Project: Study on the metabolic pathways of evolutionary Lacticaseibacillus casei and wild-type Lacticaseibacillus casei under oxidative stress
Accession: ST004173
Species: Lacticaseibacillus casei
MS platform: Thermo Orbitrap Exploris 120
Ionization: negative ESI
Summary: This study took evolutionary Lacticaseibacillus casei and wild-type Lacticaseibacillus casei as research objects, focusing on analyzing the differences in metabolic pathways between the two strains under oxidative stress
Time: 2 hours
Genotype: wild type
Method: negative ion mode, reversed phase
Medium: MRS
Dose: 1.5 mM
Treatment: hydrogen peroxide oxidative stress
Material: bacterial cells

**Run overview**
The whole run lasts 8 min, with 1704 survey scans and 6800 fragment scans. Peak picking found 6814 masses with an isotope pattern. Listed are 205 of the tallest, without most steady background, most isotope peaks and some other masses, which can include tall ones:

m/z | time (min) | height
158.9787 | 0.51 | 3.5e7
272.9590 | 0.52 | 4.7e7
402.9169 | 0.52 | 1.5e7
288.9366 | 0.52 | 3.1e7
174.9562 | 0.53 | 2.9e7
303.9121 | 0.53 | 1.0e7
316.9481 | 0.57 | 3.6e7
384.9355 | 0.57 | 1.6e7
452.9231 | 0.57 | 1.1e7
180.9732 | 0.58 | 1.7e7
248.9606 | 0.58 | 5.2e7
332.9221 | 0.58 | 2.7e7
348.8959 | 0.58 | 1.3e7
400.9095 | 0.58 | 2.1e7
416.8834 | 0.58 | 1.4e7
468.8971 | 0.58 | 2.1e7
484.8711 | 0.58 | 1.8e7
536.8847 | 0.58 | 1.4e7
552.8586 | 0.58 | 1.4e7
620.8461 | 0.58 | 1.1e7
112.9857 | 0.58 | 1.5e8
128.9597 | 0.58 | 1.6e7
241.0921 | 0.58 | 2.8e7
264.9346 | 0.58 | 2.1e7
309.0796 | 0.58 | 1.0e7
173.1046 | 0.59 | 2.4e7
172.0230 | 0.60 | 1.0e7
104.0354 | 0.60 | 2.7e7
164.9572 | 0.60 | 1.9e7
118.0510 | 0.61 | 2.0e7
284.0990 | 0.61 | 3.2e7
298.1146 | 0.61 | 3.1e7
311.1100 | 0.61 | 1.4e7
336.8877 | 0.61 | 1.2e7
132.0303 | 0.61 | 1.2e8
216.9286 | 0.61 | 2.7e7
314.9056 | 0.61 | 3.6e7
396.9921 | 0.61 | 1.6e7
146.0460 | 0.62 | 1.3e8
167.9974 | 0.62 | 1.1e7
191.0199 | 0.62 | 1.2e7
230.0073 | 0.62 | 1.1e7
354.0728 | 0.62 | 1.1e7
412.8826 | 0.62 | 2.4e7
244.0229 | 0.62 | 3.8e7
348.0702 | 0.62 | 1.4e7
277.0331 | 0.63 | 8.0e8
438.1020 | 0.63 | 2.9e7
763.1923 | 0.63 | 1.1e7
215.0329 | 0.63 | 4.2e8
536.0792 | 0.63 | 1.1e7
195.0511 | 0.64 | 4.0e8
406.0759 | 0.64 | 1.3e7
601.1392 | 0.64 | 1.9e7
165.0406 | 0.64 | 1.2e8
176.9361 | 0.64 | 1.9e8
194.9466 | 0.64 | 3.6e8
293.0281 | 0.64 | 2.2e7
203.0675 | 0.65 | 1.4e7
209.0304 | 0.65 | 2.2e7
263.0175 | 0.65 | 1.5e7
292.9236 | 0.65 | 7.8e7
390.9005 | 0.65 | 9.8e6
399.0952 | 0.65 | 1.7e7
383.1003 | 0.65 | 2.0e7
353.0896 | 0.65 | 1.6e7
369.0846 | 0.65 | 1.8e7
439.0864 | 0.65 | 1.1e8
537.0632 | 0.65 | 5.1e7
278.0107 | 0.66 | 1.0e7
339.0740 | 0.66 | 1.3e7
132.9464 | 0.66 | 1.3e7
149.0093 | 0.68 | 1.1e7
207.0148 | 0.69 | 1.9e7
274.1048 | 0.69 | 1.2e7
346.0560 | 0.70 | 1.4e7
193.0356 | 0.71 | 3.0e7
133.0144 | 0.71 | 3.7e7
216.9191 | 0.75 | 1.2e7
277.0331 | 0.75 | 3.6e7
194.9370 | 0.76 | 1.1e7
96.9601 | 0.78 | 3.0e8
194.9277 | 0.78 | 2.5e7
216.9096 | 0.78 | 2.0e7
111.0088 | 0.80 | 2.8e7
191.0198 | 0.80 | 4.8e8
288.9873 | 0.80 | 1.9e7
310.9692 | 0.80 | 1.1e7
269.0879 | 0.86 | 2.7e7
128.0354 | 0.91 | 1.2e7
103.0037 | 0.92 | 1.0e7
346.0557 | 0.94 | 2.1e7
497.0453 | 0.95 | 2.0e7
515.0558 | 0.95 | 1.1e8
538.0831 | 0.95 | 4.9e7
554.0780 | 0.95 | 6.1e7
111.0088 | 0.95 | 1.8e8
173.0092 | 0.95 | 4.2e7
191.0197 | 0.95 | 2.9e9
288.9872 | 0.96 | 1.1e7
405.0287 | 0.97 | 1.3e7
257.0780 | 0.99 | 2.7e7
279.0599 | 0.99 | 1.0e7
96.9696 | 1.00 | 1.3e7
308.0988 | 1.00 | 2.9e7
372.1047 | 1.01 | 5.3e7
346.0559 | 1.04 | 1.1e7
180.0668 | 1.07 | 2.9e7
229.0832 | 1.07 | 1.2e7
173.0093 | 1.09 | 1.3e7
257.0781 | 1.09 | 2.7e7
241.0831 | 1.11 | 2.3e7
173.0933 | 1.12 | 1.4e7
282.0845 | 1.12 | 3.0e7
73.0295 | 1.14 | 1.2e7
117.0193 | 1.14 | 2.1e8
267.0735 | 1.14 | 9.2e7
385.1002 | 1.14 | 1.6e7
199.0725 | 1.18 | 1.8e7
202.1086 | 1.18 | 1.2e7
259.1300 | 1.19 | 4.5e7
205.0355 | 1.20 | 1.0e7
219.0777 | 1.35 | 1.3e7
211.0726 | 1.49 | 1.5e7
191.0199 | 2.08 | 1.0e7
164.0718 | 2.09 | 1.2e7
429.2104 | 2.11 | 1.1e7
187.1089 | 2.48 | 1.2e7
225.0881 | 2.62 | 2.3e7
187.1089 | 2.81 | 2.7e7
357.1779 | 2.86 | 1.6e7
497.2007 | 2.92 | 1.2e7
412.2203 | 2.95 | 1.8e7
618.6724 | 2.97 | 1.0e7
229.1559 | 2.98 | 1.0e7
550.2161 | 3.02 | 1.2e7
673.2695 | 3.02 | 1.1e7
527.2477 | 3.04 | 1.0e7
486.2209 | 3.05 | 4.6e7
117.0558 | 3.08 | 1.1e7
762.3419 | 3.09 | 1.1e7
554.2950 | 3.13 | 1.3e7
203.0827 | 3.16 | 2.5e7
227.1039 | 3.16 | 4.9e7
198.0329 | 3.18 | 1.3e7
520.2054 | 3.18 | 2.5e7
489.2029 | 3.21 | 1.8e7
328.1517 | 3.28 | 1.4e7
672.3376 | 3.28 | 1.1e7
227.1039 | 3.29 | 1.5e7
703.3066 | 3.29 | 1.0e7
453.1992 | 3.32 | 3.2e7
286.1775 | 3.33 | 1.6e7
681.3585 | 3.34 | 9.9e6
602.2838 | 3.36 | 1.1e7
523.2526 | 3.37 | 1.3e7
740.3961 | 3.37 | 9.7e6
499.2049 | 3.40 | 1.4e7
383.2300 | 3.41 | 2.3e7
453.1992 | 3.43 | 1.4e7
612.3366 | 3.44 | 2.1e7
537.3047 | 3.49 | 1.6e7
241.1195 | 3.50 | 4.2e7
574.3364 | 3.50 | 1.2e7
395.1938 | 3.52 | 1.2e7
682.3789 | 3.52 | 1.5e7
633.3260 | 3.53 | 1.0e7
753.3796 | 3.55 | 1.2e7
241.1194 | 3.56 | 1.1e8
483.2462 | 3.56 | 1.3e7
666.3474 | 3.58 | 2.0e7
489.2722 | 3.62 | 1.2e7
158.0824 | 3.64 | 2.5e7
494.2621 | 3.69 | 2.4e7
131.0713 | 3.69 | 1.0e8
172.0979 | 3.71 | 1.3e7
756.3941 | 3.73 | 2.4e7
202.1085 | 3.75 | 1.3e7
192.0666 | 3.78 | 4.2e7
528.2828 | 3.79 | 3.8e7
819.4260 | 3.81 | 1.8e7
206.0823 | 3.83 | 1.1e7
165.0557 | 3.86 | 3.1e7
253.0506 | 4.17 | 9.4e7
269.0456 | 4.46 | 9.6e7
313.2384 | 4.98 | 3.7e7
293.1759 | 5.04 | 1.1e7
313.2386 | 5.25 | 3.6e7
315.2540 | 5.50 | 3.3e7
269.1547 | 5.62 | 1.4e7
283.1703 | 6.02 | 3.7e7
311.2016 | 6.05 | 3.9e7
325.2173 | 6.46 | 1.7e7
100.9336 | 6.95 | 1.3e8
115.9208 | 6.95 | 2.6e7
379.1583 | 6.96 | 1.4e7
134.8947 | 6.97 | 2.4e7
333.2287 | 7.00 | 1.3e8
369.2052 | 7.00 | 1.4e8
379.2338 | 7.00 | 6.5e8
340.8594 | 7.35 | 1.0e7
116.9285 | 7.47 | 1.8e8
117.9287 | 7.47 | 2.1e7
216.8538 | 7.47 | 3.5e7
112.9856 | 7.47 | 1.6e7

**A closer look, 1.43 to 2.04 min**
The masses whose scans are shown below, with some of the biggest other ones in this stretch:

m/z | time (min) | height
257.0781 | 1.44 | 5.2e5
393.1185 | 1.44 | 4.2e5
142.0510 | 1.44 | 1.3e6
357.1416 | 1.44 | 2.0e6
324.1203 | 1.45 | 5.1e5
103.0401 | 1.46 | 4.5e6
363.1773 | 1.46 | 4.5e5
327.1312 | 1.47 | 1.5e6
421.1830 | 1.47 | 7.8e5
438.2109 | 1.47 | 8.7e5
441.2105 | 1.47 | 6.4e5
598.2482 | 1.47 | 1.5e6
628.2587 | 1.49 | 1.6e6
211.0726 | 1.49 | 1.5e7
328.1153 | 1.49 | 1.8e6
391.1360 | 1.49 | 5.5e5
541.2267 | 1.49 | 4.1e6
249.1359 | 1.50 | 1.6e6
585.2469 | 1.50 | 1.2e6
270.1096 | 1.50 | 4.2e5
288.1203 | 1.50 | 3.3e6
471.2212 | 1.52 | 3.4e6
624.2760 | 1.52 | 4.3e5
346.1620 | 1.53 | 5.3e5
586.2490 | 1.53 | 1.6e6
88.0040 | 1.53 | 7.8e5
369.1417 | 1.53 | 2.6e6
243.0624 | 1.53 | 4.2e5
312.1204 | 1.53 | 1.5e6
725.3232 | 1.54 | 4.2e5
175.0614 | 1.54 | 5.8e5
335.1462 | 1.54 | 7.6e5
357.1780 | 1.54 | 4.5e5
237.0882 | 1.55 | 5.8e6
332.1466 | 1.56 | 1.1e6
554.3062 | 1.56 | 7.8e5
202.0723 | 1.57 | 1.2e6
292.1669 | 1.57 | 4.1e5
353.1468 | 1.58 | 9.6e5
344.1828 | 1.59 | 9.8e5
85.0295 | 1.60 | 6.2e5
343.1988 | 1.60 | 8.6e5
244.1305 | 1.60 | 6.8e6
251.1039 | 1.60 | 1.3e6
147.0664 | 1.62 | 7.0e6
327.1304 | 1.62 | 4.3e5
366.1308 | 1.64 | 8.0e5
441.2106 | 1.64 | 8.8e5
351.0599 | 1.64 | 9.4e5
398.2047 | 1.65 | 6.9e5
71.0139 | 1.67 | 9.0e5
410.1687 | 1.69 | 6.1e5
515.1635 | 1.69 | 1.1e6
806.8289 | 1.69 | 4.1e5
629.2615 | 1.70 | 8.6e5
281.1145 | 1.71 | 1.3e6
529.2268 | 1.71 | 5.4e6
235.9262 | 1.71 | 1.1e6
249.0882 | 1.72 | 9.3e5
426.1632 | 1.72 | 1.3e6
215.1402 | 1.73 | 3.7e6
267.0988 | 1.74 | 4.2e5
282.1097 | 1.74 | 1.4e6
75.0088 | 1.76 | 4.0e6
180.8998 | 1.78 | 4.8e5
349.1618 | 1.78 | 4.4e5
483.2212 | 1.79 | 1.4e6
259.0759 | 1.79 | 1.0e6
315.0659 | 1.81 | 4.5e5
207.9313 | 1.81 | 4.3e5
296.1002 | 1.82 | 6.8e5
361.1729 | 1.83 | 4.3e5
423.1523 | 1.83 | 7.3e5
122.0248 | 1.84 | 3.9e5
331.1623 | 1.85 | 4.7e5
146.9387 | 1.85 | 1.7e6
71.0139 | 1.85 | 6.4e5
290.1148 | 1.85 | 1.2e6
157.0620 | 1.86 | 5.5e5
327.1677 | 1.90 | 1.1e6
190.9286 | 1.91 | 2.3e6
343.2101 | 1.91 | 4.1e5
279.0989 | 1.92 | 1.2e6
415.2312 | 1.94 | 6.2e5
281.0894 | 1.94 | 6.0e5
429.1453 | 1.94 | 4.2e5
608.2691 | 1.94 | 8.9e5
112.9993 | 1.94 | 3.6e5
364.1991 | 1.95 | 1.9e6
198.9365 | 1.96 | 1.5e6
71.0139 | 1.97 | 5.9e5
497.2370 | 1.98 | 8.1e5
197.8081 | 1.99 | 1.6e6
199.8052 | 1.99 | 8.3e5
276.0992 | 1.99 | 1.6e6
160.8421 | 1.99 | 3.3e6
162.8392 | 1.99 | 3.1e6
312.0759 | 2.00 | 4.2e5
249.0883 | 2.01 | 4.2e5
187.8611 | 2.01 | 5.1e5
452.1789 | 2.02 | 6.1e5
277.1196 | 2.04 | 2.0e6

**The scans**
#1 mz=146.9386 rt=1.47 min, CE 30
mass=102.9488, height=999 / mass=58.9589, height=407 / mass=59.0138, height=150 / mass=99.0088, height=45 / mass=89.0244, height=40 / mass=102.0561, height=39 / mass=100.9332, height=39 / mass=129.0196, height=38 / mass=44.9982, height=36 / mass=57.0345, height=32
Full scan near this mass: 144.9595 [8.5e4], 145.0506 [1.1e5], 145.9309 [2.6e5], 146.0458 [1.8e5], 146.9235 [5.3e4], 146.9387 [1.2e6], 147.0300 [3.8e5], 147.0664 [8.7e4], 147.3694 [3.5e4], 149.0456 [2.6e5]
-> Probably not a sample metabolite as such: iron adduct ion, FeC2H3O4-.

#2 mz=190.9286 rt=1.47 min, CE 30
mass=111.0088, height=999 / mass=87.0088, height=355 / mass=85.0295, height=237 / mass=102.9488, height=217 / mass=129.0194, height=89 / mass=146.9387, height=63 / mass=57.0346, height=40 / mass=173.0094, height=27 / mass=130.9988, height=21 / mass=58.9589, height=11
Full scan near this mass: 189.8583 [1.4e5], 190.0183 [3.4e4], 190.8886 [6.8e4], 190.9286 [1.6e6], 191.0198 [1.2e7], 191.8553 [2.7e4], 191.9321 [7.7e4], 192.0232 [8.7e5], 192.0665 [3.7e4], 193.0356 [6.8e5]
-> Likely inorganic or metal-containing ion. The spectrum may be mixed.

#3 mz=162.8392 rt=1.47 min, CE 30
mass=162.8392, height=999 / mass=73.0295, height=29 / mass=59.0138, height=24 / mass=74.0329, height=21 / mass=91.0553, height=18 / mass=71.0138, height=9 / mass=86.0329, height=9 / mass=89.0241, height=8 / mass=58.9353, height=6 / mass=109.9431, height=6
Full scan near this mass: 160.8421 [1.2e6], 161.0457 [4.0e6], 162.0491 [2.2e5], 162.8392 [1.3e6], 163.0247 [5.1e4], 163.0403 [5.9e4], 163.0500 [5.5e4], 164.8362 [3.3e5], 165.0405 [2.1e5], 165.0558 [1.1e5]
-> No formula scored well. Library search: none.

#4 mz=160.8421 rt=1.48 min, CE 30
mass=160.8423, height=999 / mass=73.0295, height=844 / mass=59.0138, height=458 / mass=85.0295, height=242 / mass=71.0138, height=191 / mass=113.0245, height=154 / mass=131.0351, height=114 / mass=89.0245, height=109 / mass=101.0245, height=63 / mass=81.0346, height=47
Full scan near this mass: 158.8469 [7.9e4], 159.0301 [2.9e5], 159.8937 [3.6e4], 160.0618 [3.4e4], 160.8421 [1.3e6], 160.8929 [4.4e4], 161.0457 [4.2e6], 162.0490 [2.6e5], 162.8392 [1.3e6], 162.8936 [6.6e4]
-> No formula scored well. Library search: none. The spectrum may be mixed.

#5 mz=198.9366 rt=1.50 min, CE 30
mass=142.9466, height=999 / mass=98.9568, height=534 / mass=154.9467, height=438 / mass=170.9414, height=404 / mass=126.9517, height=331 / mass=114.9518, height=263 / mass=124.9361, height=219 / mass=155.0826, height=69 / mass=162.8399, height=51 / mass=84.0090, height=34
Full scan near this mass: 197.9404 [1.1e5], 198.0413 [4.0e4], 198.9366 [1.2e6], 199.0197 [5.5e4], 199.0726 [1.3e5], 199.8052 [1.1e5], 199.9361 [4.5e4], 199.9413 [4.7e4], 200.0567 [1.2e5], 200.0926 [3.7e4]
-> Likely inorganic or metal-containing ion.

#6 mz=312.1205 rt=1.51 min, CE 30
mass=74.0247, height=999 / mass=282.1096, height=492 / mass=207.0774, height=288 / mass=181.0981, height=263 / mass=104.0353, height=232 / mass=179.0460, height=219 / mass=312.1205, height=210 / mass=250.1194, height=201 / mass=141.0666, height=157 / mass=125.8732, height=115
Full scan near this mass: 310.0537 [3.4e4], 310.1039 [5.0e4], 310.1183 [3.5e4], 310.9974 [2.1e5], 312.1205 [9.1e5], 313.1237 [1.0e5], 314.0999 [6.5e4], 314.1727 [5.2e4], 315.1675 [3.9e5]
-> C13H18N3O6-; most likely C13H19N3O6 as [M-H]-. No structure assigned.
Assigned peaks: 74.0247 C2H4NO2-; 104.0353 C3H6NO3-; 141.0666 C6H9N2O2-; 179.0460 C8H7N2O3-; 181.0981 C9H13N2O2-; 207.0774 C10H11N2O3-; 250.1194 C12H16N3O3- (loss of CH2O3); 282.1096 C12H16N3O5- (loss of CH2O); 312.1205 C13H18N3O6- (precursor)
Possible structures for C13H19N3O6 [M-H]- (probability): O=C1CCC(C(=O)N2CCCC2C(=O)NC(CO)C(=O)O)N1 (in silico) (0.14); O=C(CCC1NC(=O)C2CCCN2C1=O)NC(CO)C(=O)O (in silico) (0.06); none of these (0.80)

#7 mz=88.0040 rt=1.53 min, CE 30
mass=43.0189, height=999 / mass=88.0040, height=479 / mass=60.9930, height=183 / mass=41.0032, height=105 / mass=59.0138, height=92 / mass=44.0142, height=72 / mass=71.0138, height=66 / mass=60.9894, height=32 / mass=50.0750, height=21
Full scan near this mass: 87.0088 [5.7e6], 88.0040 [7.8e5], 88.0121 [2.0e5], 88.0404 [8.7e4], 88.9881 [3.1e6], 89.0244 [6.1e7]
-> Composition C2H2NO3-; not identified further.

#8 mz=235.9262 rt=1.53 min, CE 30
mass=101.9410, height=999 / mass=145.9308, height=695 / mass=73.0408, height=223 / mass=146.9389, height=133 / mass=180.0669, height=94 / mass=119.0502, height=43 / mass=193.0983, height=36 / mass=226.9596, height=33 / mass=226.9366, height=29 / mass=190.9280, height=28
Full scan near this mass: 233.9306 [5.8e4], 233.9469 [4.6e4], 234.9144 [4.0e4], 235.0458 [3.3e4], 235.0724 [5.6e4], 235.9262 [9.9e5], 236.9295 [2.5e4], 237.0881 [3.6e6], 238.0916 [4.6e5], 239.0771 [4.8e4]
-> Likely inorganic or metal-containing ion.

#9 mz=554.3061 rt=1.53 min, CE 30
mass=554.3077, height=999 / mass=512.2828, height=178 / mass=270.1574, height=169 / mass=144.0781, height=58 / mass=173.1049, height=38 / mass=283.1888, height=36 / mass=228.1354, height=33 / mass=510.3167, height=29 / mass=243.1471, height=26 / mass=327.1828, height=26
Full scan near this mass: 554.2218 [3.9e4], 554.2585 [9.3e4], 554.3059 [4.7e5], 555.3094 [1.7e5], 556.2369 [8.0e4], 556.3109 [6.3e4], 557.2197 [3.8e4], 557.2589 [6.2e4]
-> C23H40N9O7-; most likely C23H41N9O7 as [M-H]-. No structure assigned.
Assigned peaks: 144.0781 C5H10N3O2-; 173.1049 C6H13N4O2-; 228.1354 C10H18N3O3-; 243.1471 C10H19N4O3-; 270.1574 C11H20N5O3-; 283.1888 C12H23N6O2-; 327.1828 C18H23N4O2-; 510.3167 C22H40N9O5- (loss of CO2); 512.2828 C22H38N7O7- (loss of CH2N2); 554.3077 C23H40N9O7- (precursor)

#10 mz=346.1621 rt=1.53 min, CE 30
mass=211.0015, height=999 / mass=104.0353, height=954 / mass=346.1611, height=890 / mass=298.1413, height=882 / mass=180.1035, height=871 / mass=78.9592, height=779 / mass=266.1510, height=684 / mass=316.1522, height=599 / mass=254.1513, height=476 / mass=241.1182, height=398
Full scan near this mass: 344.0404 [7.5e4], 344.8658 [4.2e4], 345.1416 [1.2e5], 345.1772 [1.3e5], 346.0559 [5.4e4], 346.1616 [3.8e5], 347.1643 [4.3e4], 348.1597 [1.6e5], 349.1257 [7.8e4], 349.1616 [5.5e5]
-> C14H24N3O7-; most likely C14H25N3O7 as [M-H]-. No structure assigned. A better scan would help confirm this.
Assigned peaks: 104.0353 C3H6NO3-; 180.1035 C10H14NO2-; 254.1513 C12H20N3O3- (loss of C2H4O4); 266.1510 C13H20N3O3- (loss of CH4O4); 298.1413 C13H20N3O5- (loss of CH4O2); 316.1522 C13H22N3O6- (loss of CH2O); 346.1611 C14H24N3O7- (precursor)

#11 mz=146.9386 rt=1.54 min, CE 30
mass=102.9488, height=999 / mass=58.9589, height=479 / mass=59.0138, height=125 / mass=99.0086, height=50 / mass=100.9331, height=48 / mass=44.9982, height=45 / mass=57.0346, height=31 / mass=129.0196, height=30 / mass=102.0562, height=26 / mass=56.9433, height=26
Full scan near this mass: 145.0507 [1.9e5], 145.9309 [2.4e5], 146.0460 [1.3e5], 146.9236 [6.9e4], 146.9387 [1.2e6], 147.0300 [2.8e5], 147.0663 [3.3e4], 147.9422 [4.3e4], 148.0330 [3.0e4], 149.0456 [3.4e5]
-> Probably not a sample metabolite as such: iron adduct ion, FeC2H3O4-.

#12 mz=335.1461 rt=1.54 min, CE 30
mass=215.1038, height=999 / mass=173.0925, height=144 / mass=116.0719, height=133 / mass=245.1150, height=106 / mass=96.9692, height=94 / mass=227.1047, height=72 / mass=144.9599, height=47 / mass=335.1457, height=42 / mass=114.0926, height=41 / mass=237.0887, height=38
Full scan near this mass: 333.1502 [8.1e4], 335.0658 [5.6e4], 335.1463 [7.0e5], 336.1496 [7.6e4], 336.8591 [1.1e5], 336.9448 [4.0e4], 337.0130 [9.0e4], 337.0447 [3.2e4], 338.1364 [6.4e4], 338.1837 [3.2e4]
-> Composition C13H23N2O8-; not identified further.
Assigned peaks: 114.0926 C6H12NO-; 116.0719 C5H10NO2-; 173.0925 C7H13N2O3-; 215.1038 C9H15N2O4-; 227.1047 C10H15N2O4-; 245.1150 C10H17N2O5- (loss of C3H6O3); 335.1457 C13H23N2O8- (precursor)

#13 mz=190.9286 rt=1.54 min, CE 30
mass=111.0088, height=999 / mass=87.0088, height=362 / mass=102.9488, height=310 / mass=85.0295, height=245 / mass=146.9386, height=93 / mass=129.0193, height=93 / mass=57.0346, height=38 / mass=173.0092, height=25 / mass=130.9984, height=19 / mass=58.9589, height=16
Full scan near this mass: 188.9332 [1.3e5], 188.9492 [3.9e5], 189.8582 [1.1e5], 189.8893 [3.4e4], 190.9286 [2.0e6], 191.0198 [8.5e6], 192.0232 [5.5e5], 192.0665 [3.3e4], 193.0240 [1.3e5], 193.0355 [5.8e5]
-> Likely inorganic or metal-containing ion. The spectrum may be mixed.

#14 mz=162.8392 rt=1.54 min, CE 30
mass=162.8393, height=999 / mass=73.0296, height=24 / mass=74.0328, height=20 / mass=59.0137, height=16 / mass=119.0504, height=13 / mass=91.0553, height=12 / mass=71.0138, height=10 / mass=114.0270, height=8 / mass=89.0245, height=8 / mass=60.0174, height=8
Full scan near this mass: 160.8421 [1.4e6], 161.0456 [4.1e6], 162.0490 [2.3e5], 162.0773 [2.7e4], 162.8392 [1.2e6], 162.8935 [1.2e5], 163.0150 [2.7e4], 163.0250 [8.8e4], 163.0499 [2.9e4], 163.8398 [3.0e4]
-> No formula scored well. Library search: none.

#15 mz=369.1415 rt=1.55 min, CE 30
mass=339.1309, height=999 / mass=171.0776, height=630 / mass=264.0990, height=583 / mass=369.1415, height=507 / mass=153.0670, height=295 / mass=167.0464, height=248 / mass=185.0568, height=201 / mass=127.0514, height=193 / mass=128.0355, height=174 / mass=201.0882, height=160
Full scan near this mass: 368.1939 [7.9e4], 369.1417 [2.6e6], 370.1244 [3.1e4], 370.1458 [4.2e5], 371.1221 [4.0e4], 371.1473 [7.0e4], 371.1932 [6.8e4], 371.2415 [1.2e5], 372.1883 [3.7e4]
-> C15H21N4O7-; most likely C15H22N4O7 as [M-H]-. No structure assigned. Class: Polypeptides.
Assigned peaks: 127.0514 C5H7N2O2-; 128.0355 C5H6NO3-; 153.0670 C7H9N2O2-; 167.0464 C7H7N2O3-; 171.0776 C7H11N2O3-; 185.0568 C7H9N2O4-; 201.0882 C8H13N2O4-; 264.0990 C12H14N3O4-; 339.1309 C14H19N4O6- (loss of CH2O); 369.1415 C15H21N4O7- (precursor)
Possible structures for C15H22N4O7 [M-H]- (probability): O=C1CCC(C(=O)NCC(=O)N2CCCC2C(=O)NC(CO)C(=O)O)N1 (in silico) (0.22); none of these (0.78)

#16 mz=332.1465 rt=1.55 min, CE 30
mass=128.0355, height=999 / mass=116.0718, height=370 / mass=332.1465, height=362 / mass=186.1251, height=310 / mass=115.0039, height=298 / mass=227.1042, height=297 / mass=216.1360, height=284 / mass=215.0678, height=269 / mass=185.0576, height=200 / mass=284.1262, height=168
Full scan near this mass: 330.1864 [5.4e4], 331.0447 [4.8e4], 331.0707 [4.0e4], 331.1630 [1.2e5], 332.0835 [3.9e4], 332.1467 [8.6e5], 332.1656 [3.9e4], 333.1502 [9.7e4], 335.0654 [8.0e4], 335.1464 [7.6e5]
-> Tentatively Ser-Glu-Val, CC(C)C(NC(=O)C(CCC(=O)O)NC(=O)C(N)CO)C(=O)O or a related isomer (C13H23N3O7, [M-H]-).
Assigned peaks: 115.0039 C4H3O4-; 116.0718 C5H10NO2-; 128.0355 C5H6NO3-; 185.0576 C7H9N2O4-; 186.1251 C8H16N3O2-; 215.0678 C8H11N2O5-; 216.1360 C9H18N3O3-; 227.1042 C10H15N2O4-; 284.1262 C12H18N3O5- (loss of CH4O2); 332.1465 C13H22N3O7- (precursor)
Possible structures for C13H23N3O7 [M-H]- (probability): Ser-Glu-Val, CC(C)C(NC(=O)C(CCC(=O)O)NC(=O)C(N)CO)C(=O)O (0.37); Val-Glu-Ser, CC(C)C(N)C(=O)NC(CCC(=O)O)C(=O)NC(CO)C(=O)O (0.04); none of these (0.59)

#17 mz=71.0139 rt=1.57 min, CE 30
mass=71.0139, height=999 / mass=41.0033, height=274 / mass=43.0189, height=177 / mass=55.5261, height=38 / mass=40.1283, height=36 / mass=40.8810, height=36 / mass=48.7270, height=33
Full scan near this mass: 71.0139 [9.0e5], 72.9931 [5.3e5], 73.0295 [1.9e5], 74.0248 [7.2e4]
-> C3H3O2-; most likely C3H4O2 as [M-H]-. No structure assigned.
Assigned peaks: 41.0033 C2HO- (loss of CH2O); 43.0189 C2H3O- (loss of CO); 71.0139 C3H3O2- (precursor)
Possible structures for C3H4O2 [M-H]- (probability): Acrylic acid, C=CC(=O)O (0.36); none of these (0.64)

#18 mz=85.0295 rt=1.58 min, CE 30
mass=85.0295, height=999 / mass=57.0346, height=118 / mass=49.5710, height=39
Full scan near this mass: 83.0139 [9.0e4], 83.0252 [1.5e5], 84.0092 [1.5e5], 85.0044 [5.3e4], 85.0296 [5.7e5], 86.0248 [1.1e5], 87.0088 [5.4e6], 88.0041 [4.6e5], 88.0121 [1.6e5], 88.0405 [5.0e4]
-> C4H5O2-; most likely C4H6O2 as [M-H]-. No structure assigned. A better scan would help confirm this.
Assigned peaks: 57.0346 C3H5O- (loss of CO); 85.0295 C4H5O2- (precursor)
Possible structures for C4H6O2 [M-H]- (probability): Methacrylic acid, C=C(C)C(=O)O (0.35); 5-oxabicyclo[2.1.0]pentan-1-ol, OC12CCC1O2 (0.13); cyclobut-2-ene-1,2-diol, OC1=CCC1O (0.07); none of these (0.45)

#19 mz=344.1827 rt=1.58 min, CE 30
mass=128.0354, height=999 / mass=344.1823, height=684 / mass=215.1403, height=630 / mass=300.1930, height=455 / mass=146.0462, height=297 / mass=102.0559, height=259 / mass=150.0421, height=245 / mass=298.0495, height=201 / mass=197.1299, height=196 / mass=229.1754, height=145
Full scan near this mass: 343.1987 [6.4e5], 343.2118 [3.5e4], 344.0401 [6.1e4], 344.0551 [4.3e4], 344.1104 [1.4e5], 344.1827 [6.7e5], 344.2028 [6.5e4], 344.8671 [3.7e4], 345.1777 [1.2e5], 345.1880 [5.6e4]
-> Tentative composition C15H26N3O6-.
Assigned peaks: 102.0559 C4H8NO2-; 128.0354 C5H6NO3-; 146.0462 C5H8NO4-; 197.1299 C10H17N2O2-; 215.1403 C10H19N2O3-; 300.1930 C14H26N3O4- (loss of CO2); 344.1823 C15H26N3O6- (precursor)

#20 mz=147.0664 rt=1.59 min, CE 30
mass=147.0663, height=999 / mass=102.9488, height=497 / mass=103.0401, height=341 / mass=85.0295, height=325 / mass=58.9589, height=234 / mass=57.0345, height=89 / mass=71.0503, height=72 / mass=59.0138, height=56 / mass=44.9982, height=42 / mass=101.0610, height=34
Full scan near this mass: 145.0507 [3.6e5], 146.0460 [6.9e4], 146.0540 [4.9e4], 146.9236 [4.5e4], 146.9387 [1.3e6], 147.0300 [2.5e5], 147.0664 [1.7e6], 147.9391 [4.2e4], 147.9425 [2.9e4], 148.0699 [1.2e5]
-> Composition C6H11O4-; not identified further. The spectrum may be mixed.
Assigned peaks: 44.9982 CHO2-; 57.0345 C3H5O- (loss of C3H6O3); 59.0138 C2H3O2- (loss of C4H8O2); 71.0503 C4H7O- (loss of C2H4O3); 85.0295 C4H5O2- (loss of C2H6O2); 101.0610 C5H9O2- (loss of CH2O2); 103.0401 C4H7O3- (loss of C2H4O); 147.0663 C6H11O4- (precursor)

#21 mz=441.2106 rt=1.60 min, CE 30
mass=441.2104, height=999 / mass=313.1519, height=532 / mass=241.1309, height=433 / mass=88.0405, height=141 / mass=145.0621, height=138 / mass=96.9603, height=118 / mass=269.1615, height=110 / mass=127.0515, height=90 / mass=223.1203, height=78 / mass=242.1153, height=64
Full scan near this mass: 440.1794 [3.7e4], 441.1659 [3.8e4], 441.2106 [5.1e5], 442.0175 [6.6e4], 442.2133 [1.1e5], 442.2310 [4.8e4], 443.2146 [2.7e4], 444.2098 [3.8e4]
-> C18H29N6O7-; most likely C18H30N6O7 as [M-H]-. No structure assigned. Class: Polypeptides.
Assigned peaks: 88.0405 C3H6NO2-; 127.0515 C5H7N2O2-; 145.0621 C5H9N2O3-; 223.1203 C10H15N4O2-; 241.1309 C10H17N4O3-; 242.1153 C10H16N3O4-; 313.1519 C13H21N4O5-; 441.2104 C18H29N6O7- (precursor)
Possible structures for C18H30N6O7 [M-H]- (probability): CC(N)C(=O)NCC(=O)N1CCCC1C(=O)NC(C)C(=O)NCC(=O)NC(C)C(=O)O (in silico) (0.06); CC(NC(=O)CNC(=O)C(C)NC(=O)C1CCCN1C(=O)C(C)NC(=O)CN)C(=O)O (in silico) (0.04); none of these (0.90)

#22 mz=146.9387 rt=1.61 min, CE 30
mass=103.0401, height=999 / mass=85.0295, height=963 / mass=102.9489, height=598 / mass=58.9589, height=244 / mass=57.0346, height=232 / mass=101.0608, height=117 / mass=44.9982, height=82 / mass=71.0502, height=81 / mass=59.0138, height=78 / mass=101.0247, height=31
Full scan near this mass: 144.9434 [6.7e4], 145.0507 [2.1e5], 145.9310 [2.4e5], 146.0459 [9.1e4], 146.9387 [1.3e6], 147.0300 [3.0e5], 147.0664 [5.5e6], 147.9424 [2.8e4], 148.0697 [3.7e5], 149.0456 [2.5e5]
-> Probably not a sample metabolite as such: iron adduct ion, FeC2H3O4-. A better scan would help confirm this. The spectrum may be mixed.

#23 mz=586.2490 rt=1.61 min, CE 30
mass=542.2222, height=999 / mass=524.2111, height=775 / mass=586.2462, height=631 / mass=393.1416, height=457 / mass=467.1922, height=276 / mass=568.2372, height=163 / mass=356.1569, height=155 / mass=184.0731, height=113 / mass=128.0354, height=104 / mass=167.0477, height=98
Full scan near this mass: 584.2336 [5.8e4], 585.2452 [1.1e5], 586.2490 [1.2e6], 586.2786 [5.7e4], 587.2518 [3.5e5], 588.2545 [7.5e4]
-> Precursor loses H2O to 568.2372. Fragments with one fitting formula: 128.0354 C5H6NO3-. No formula scored well. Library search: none.

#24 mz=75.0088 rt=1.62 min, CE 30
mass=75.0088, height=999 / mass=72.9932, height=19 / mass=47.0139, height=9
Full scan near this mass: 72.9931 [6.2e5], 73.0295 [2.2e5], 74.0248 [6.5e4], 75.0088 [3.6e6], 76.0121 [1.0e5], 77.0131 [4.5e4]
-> Composition C2H3O3-; not identified further. Possibly formed in the source.

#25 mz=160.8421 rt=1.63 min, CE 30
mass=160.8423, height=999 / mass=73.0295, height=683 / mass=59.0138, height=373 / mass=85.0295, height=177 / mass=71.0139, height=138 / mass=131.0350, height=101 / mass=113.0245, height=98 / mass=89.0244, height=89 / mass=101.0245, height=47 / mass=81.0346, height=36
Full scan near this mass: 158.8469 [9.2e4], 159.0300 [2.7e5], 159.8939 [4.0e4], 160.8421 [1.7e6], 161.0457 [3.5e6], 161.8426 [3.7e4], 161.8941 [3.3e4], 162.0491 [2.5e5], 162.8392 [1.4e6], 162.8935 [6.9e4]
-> No formula scored well. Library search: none. The spectrum may be mixed.

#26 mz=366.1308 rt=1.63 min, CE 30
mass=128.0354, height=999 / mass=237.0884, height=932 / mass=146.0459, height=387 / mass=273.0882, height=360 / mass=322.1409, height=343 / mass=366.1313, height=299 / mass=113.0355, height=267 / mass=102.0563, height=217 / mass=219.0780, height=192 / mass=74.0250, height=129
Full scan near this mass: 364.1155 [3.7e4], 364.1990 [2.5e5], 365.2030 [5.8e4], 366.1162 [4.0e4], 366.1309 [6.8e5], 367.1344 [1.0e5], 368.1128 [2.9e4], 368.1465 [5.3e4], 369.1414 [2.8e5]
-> Tentatively Gly-Tyr-Glu, NCC(=O)NC(Cc1ccc(O)cc1)C(=O)NC(CCC(=O)O)C(=O)O or a related isomer (C16H21N3O7, [M-H]-).
Assigned peaks: 74.0250 C2H4NO2-; 102.0563 C4H8NO2-; 113.0355 C4H5N2O2-; 128.0354 C5H6NO3-; 146.0459 C5H8NO4-; 219.0780 C11H11N2O3-; 237.0884 C11H13N2O4-; 273.0882 C14H13N2O4- (loss of C2H7NO3); 322.1409 C15H20N3O5- (loss of CO2); 366.1313 C16H20N3O7- (precursor)

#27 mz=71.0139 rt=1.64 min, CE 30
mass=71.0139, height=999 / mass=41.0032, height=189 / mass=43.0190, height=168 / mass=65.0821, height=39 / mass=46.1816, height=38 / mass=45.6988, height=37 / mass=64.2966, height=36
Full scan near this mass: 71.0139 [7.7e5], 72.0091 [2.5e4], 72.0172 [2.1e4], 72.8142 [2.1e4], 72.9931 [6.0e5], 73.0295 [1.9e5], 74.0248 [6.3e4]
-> Composition C3H3O2-; not identified further.
Assigned peaks: 41.0032 C2HO- (loss of CH2O); 43.0190 C2H3O- (loss of CO); 71.0139 C3H3O2- (precursor)
Possible structures for C3H4O2 [M-H]- (probability): Acrylic acid, C=CC(=O)O (0.17); none of these (0.83)

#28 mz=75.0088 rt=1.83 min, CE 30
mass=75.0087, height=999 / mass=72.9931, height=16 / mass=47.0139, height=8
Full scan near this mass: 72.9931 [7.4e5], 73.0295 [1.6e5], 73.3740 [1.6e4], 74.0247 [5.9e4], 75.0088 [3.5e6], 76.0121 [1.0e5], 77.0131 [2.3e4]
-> Composition C2H3O3-; not identified further. Possibly formed in the source.

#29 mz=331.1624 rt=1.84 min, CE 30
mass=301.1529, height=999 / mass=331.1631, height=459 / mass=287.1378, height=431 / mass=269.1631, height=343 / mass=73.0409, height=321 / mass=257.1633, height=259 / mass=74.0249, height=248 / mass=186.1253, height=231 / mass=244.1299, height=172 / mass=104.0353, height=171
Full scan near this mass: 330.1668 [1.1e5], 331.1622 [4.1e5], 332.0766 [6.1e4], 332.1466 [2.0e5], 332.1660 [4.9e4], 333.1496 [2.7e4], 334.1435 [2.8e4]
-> C13H23N4O6-; most likely C13H24N4O6 as [M-H]-. No structure assigned.

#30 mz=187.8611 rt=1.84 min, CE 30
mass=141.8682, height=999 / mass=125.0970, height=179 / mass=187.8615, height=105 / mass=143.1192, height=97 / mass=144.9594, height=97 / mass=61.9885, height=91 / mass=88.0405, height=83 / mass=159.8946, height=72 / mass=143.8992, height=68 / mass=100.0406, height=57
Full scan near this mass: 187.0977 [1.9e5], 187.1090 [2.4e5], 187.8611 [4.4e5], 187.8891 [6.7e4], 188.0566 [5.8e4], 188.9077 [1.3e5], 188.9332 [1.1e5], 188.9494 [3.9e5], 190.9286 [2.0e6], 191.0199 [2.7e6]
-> Likely inorganic or metal-containing ion. The spectrum may be mixed.

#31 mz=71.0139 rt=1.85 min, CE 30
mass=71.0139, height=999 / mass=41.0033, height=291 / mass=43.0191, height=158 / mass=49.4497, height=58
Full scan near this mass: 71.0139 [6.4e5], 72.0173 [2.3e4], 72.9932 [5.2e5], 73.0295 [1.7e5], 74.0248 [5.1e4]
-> C3H3O2-; most likely C3H4O2 as [M-H]-. No structure assigned.
Assigned peaks: 41.0033 C2HO- (loss of CH2O); 43.0191 C2H3O- (loss of CO); 71.0139 C3H3O2- (precursor)
Possible structures for C3H4O2 [M-H]- (probability): Acrylic acid, C=CC(=O)O (0.36); none of these (0.64)

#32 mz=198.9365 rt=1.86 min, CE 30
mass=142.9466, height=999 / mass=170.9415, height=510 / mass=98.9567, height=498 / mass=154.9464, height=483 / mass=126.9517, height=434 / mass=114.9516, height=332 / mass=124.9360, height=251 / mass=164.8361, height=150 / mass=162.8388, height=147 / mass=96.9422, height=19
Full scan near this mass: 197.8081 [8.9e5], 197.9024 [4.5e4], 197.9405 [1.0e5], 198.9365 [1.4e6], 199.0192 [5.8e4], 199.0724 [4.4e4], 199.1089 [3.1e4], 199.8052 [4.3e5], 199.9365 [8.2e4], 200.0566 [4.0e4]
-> Likely inorganic or metal-containing ion.

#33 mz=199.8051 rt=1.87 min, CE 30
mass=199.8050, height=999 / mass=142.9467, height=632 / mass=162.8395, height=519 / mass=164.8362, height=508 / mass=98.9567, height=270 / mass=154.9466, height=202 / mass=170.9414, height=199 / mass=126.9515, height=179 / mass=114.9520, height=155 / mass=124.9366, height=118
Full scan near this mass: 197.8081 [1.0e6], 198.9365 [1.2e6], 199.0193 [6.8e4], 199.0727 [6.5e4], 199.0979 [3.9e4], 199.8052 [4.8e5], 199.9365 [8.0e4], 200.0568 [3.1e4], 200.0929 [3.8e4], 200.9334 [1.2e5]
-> Likely inorganic or metal-containing ion.

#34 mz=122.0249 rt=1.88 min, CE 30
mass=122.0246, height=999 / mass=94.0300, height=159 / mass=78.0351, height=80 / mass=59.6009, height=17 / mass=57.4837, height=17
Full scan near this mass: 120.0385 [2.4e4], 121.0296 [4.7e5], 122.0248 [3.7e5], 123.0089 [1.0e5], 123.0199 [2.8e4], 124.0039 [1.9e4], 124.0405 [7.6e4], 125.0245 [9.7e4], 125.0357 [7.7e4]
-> C6H4NO2-; most likely C6H5NO2 as [M-H]-. No structure assigned.
Assigned peaks: 78.0351 C5H4N- (loss of CO2); 94.0300 C5H4NO- (loss of CO); 122.0246 C6H4NO2- (precursor)

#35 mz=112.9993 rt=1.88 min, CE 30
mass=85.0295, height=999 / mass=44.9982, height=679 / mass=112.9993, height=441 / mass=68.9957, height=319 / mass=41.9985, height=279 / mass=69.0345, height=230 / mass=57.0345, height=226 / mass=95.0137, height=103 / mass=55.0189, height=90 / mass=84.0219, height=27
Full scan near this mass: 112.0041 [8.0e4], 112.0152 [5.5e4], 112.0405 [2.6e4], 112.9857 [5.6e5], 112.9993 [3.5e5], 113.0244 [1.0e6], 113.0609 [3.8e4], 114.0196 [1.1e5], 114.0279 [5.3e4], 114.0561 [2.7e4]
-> C3HN2O3-; most likely C3H2N2O3 as [M-H]-. No structure assigned. The spectrum may be mixed.

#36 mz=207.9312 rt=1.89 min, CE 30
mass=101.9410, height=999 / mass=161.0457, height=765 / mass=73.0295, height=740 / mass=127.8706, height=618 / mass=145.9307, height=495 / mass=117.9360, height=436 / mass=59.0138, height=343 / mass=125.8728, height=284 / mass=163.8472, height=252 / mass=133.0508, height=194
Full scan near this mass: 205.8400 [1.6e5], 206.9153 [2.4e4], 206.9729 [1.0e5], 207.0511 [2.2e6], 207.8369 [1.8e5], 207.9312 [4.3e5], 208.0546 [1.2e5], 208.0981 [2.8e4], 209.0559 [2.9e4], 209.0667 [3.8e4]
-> Likely inorganic or metal-containing ion.

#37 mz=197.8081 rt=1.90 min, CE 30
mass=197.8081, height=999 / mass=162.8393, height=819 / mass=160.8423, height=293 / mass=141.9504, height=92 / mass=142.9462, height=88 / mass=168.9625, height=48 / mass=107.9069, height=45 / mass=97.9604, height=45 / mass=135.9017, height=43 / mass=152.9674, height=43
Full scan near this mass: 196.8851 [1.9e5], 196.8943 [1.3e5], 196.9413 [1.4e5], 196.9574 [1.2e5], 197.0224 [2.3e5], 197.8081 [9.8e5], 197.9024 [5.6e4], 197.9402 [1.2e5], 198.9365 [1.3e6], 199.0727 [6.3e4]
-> Likely inorganic or metal-containing ion.

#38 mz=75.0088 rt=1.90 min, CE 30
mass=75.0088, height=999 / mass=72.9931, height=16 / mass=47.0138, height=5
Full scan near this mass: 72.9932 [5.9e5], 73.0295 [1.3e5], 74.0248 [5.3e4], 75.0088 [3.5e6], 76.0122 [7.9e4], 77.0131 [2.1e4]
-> Composition C2H3O3-; not identified further. Possibly formed in the source.

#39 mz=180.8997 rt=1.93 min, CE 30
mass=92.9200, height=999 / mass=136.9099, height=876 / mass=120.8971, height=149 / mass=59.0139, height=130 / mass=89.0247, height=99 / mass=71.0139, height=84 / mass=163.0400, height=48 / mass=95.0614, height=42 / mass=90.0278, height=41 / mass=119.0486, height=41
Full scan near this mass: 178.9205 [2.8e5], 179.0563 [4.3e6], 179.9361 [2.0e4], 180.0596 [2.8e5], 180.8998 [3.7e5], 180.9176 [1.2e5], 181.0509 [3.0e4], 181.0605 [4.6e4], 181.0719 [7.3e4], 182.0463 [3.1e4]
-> Likely inorganic or metal-containing ion.

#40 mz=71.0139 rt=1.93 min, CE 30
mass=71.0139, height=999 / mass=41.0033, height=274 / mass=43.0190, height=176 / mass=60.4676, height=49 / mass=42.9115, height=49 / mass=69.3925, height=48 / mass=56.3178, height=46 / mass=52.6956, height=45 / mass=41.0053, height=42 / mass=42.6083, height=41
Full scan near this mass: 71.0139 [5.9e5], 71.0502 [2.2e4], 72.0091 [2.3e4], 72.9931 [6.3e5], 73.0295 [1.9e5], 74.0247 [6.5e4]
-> C3H3O2-; most likely C3H4O2 as [M-H]-. No structure assigned.
Assigned peaks: 41.0033 C2HO- (loss of CH2O); 43.0190 C2H3O- (loss of CO); 71.0139 C3H3O2- (precursor)
Possible structures for C3H4O2 [M-H]- (probability): Acrylic acid, C=CC(=O)O (0.08); 2H-oxet-3-ol, OC1=COC1 (0.05); 2-Hydroxyprop-2-enal, C=C(O)C=O (0.03); none of these (0.84)

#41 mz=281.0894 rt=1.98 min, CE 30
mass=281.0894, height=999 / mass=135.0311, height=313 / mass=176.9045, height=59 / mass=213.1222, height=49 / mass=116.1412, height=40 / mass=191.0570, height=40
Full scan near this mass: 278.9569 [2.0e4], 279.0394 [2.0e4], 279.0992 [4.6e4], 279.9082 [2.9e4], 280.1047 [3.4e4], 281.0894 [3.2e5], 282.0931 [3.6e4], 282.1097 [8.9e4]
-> Tentatively 2'-O-Methylinosine, COC1C(O)C(CO)OC1n1cnc2c(O)ncnc21 or a related isomer (C11H14N4O5, [M-H]-).
Assigned peaks: 135.0311 C5H3N4O-; 191.0570 C8H7N4O2- (loss of C3H6O3); 281.0894 C11H13N4O5- (precursor)
Possible structures for C11H14N4O5 [M-H]- (probability): 2'-O-Methylinosine, COC1C(O)C(CO)OC1n1cnc2c(O)ncnc21 (0.45); COC1C(O)C(CO)OC1n1cnc2nc[nH]c(=O)c21 (0.03); none of these (0.52)

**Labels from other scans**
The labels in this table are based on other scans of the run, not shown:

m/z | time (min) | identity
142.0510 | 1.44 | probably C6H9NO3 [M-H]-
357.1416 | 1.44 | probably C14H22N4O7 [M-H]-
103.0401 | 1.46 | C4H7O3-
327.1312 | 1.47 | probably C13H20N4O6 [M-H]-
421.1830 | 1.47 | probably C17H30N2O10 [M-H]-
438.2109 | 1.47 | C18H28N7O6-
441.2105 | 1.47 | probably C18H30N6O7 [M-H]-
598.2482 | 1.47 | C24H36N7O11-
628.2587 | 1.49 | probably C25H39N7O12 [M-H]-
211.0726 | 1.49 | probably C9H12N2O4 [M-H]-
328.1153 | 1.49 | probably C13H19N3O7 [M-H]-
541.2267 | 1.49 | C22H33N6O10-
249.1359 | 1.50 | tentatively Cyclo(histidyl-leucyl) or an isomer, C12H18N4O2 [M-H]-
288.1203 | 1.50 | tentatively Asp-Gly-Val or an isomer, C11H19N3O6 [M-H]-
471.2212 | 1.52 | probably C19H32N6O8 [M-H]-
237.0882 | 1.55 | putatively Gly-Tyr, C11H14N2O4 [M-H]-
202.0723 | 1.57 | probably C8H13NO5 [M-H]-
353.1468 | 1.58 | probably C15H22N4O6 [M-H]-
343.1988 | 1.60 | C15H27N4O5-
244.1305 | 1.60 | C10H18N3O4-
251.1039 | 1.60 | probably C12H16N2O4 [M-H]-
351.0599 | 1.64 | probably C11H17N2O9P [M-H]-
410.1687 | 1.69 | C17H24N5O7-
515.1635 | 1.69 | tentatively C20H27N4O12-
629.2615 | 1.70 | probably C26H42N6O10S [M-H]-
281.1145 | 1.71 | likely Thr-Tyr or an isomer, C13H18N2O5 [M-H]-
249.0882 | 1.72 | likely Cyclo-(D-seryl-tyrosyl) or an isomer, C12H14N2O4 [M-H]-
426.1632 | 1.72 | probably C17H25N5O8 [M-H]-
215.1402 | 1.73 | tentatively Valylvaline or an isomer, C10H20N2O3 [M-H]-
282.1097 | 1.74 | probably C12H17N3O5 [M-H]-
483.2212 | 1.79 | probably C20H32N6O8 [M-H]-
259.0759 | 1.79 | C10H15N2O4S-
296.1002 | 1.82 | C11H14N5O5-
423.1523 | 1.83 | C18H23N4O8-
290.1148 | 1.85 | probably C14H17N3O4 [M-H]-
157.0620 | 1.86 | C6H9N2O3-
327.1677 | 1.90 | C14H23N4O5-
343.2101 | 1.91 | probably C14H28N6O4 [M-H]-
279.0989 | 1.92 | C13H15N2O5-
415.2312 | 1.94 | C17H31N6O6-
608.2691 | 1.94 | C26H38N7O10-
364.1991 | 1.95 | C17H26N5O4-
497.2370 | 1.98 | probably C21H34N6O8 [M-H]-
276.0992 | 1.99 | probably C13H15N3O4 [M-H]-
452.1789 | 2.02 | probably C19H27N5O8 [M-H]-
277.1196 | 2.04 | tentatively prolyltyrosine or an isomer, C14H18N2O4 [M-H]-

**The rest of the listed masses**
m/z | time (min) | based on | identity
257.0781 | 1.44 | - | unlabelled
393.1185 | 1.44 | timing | probably [M+Cl]- of the molecule that gives 357.1416 (C14H22N4O7)
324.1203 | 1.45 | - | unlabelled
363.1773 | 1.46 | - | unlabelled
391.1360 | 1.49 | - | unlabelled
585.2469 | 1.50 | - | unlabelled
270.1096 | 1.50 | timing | probably [M-H-H2O]- of the molecule that gives 288.1203 (tentatively Asp-Gly-Val or an isomer)
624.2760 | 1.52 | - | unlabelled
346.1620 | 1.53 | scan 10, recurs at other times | probably C14H25N3O7 [M-H]- (perhaps background, or a peak's tail)
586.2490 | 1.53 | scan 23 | unlabelled
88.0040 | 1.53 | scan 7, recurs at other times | probably C2H2NO3- (perhaps background, or a peak's tail)
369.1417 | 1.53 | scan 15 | probably C15H22N4O7 [M-H]-
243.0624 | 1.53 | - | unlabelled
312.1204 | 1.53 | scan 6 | probably C13H19N3O6 [M-H]-
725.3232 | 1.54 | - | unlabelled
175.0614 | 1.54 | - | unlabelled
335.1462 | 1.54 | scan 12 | C13H23N2O8-
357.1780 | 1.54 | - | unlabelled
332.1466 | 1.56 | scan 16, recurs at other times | tentatively Ser-Glu-Val or an isomer, C13H23N3O7 [M-H]- (perhaps background, or a peak's tail)
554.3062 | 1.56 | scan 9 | probably C23H41N9O7 [M-H]-
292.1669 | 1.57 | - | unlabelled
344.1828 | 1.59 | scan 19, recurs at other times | tentatively C15H26N3O6- (perhaps background, or a peak's tail)
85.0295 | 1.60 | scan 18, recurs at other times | probably C4H6O2 [M-H]- (perhaps background, or a peak's tail)
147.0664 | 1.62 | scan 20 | C6H11O4- (the spectrum may be mixed)
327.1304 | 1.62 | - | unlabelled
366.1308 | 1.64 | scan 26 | tentatively Gly-Tyr-Glu or an isomer, C16H21N3O7 [M-H]-
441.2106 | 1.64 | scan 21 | probably C18H30N6O7 [M-H]-
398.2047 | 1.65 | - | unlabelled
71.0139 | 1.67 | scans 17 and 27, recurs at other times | probably C3H4O2 [M-H]- (perhaps background, or a peak's tail)
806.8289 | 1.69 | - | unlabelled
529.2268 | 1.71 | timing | probably [M+HCOO]- of the molecule that gives 483.2212 (C20H32N6O8)
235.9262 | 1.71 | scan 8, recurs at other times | probably an inorganic or metal-containing ion (perhaps background, or a peak's tail)
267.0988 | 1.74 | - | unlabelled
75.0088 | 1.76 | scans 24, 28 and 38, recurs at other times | probably C2H3O3- (perhaps background, or a peak's tail)
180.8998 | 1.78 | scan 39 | probably an inorganic or metal-containing ion
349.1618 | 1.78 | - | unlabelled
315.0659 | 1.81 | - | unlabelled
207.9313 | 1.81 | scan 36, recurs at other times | probably an inorganic or metal-containing ion (perhaps background, or a peak's tail)
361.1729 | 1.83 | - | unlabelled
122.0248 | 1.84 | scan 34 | probably C6H5NO2 [M-H]-
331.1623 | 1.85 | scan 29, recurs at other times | probably C13H24N4O6 [M-H]- (perhaps background, or a peak's tail)
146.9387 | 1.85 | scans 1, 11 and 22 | probably an iron adduct ion
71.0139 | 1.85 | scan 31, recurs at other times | probably C3H4O2 [M-H]- (perhaps background, or a peak's tail)
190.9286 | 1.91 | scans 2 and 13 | probably an inorganic or metal-containing ion
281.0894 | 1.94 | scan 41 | tentatively 2'-O-Methylinosine or an isomer, C11H14N4O5 [M-H]-
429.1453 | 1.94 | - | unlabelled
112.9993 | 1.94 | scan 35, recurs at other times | probably C3H2N2O3 [M-H]- (the spectrum may be mixed) (perhaps background, or a peak's tail)
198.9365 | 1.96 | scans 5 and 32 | probably an inorganic or metal-containing ion
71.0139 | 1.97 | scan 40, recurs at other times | probably C3H4O2 [M-H]- (perhaps background, or a peak's tail)
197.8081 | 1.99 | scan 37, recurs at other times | probably an inorganic or metal-containing ion (perhaps background, or a peak's tail)
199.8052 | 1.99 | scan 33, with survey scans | probably an isotope peak of 197.8081
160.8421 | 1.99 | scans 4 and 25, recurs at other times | unlabelled (perhaps background, or a peak's tail)
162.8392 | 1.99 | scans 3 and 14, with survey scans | probably an isotope peak of 160.8421
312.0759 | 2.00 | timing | probably [M+Cl]- of the molecule that gives 276.0992 (C13H15N3O4)
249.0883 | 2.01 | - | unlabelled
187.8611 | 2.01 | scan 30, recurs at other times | probably an inorganic or metal-containing ion (perhaps background, or a peak's tail)

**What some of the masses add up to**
- At 1.44 min, 2 masses probably come from one molecule, C14H22N4O7: 357.1416 [M-H]- and 393.1185 [M+Cl]-.
- At 1.50 min, 2 masses probably come from one molecule, tentatively Asp-Gly-Val or an isomer (C11H19N3O6): 288.1203 [M-H]- and 270.1096 [M-H-H2O]-.
- At 1.79 min, 2 masses probably come from one molecule, C20H32N6O8: 483.2212 [M-H]- and 529.2268 [M+HCOO]-.
- At 1.99 min, 2 masses probably come from one molecule, C13H15N3O4: 276.0992 [M-H]- and 312.0759 [M+Cl]-.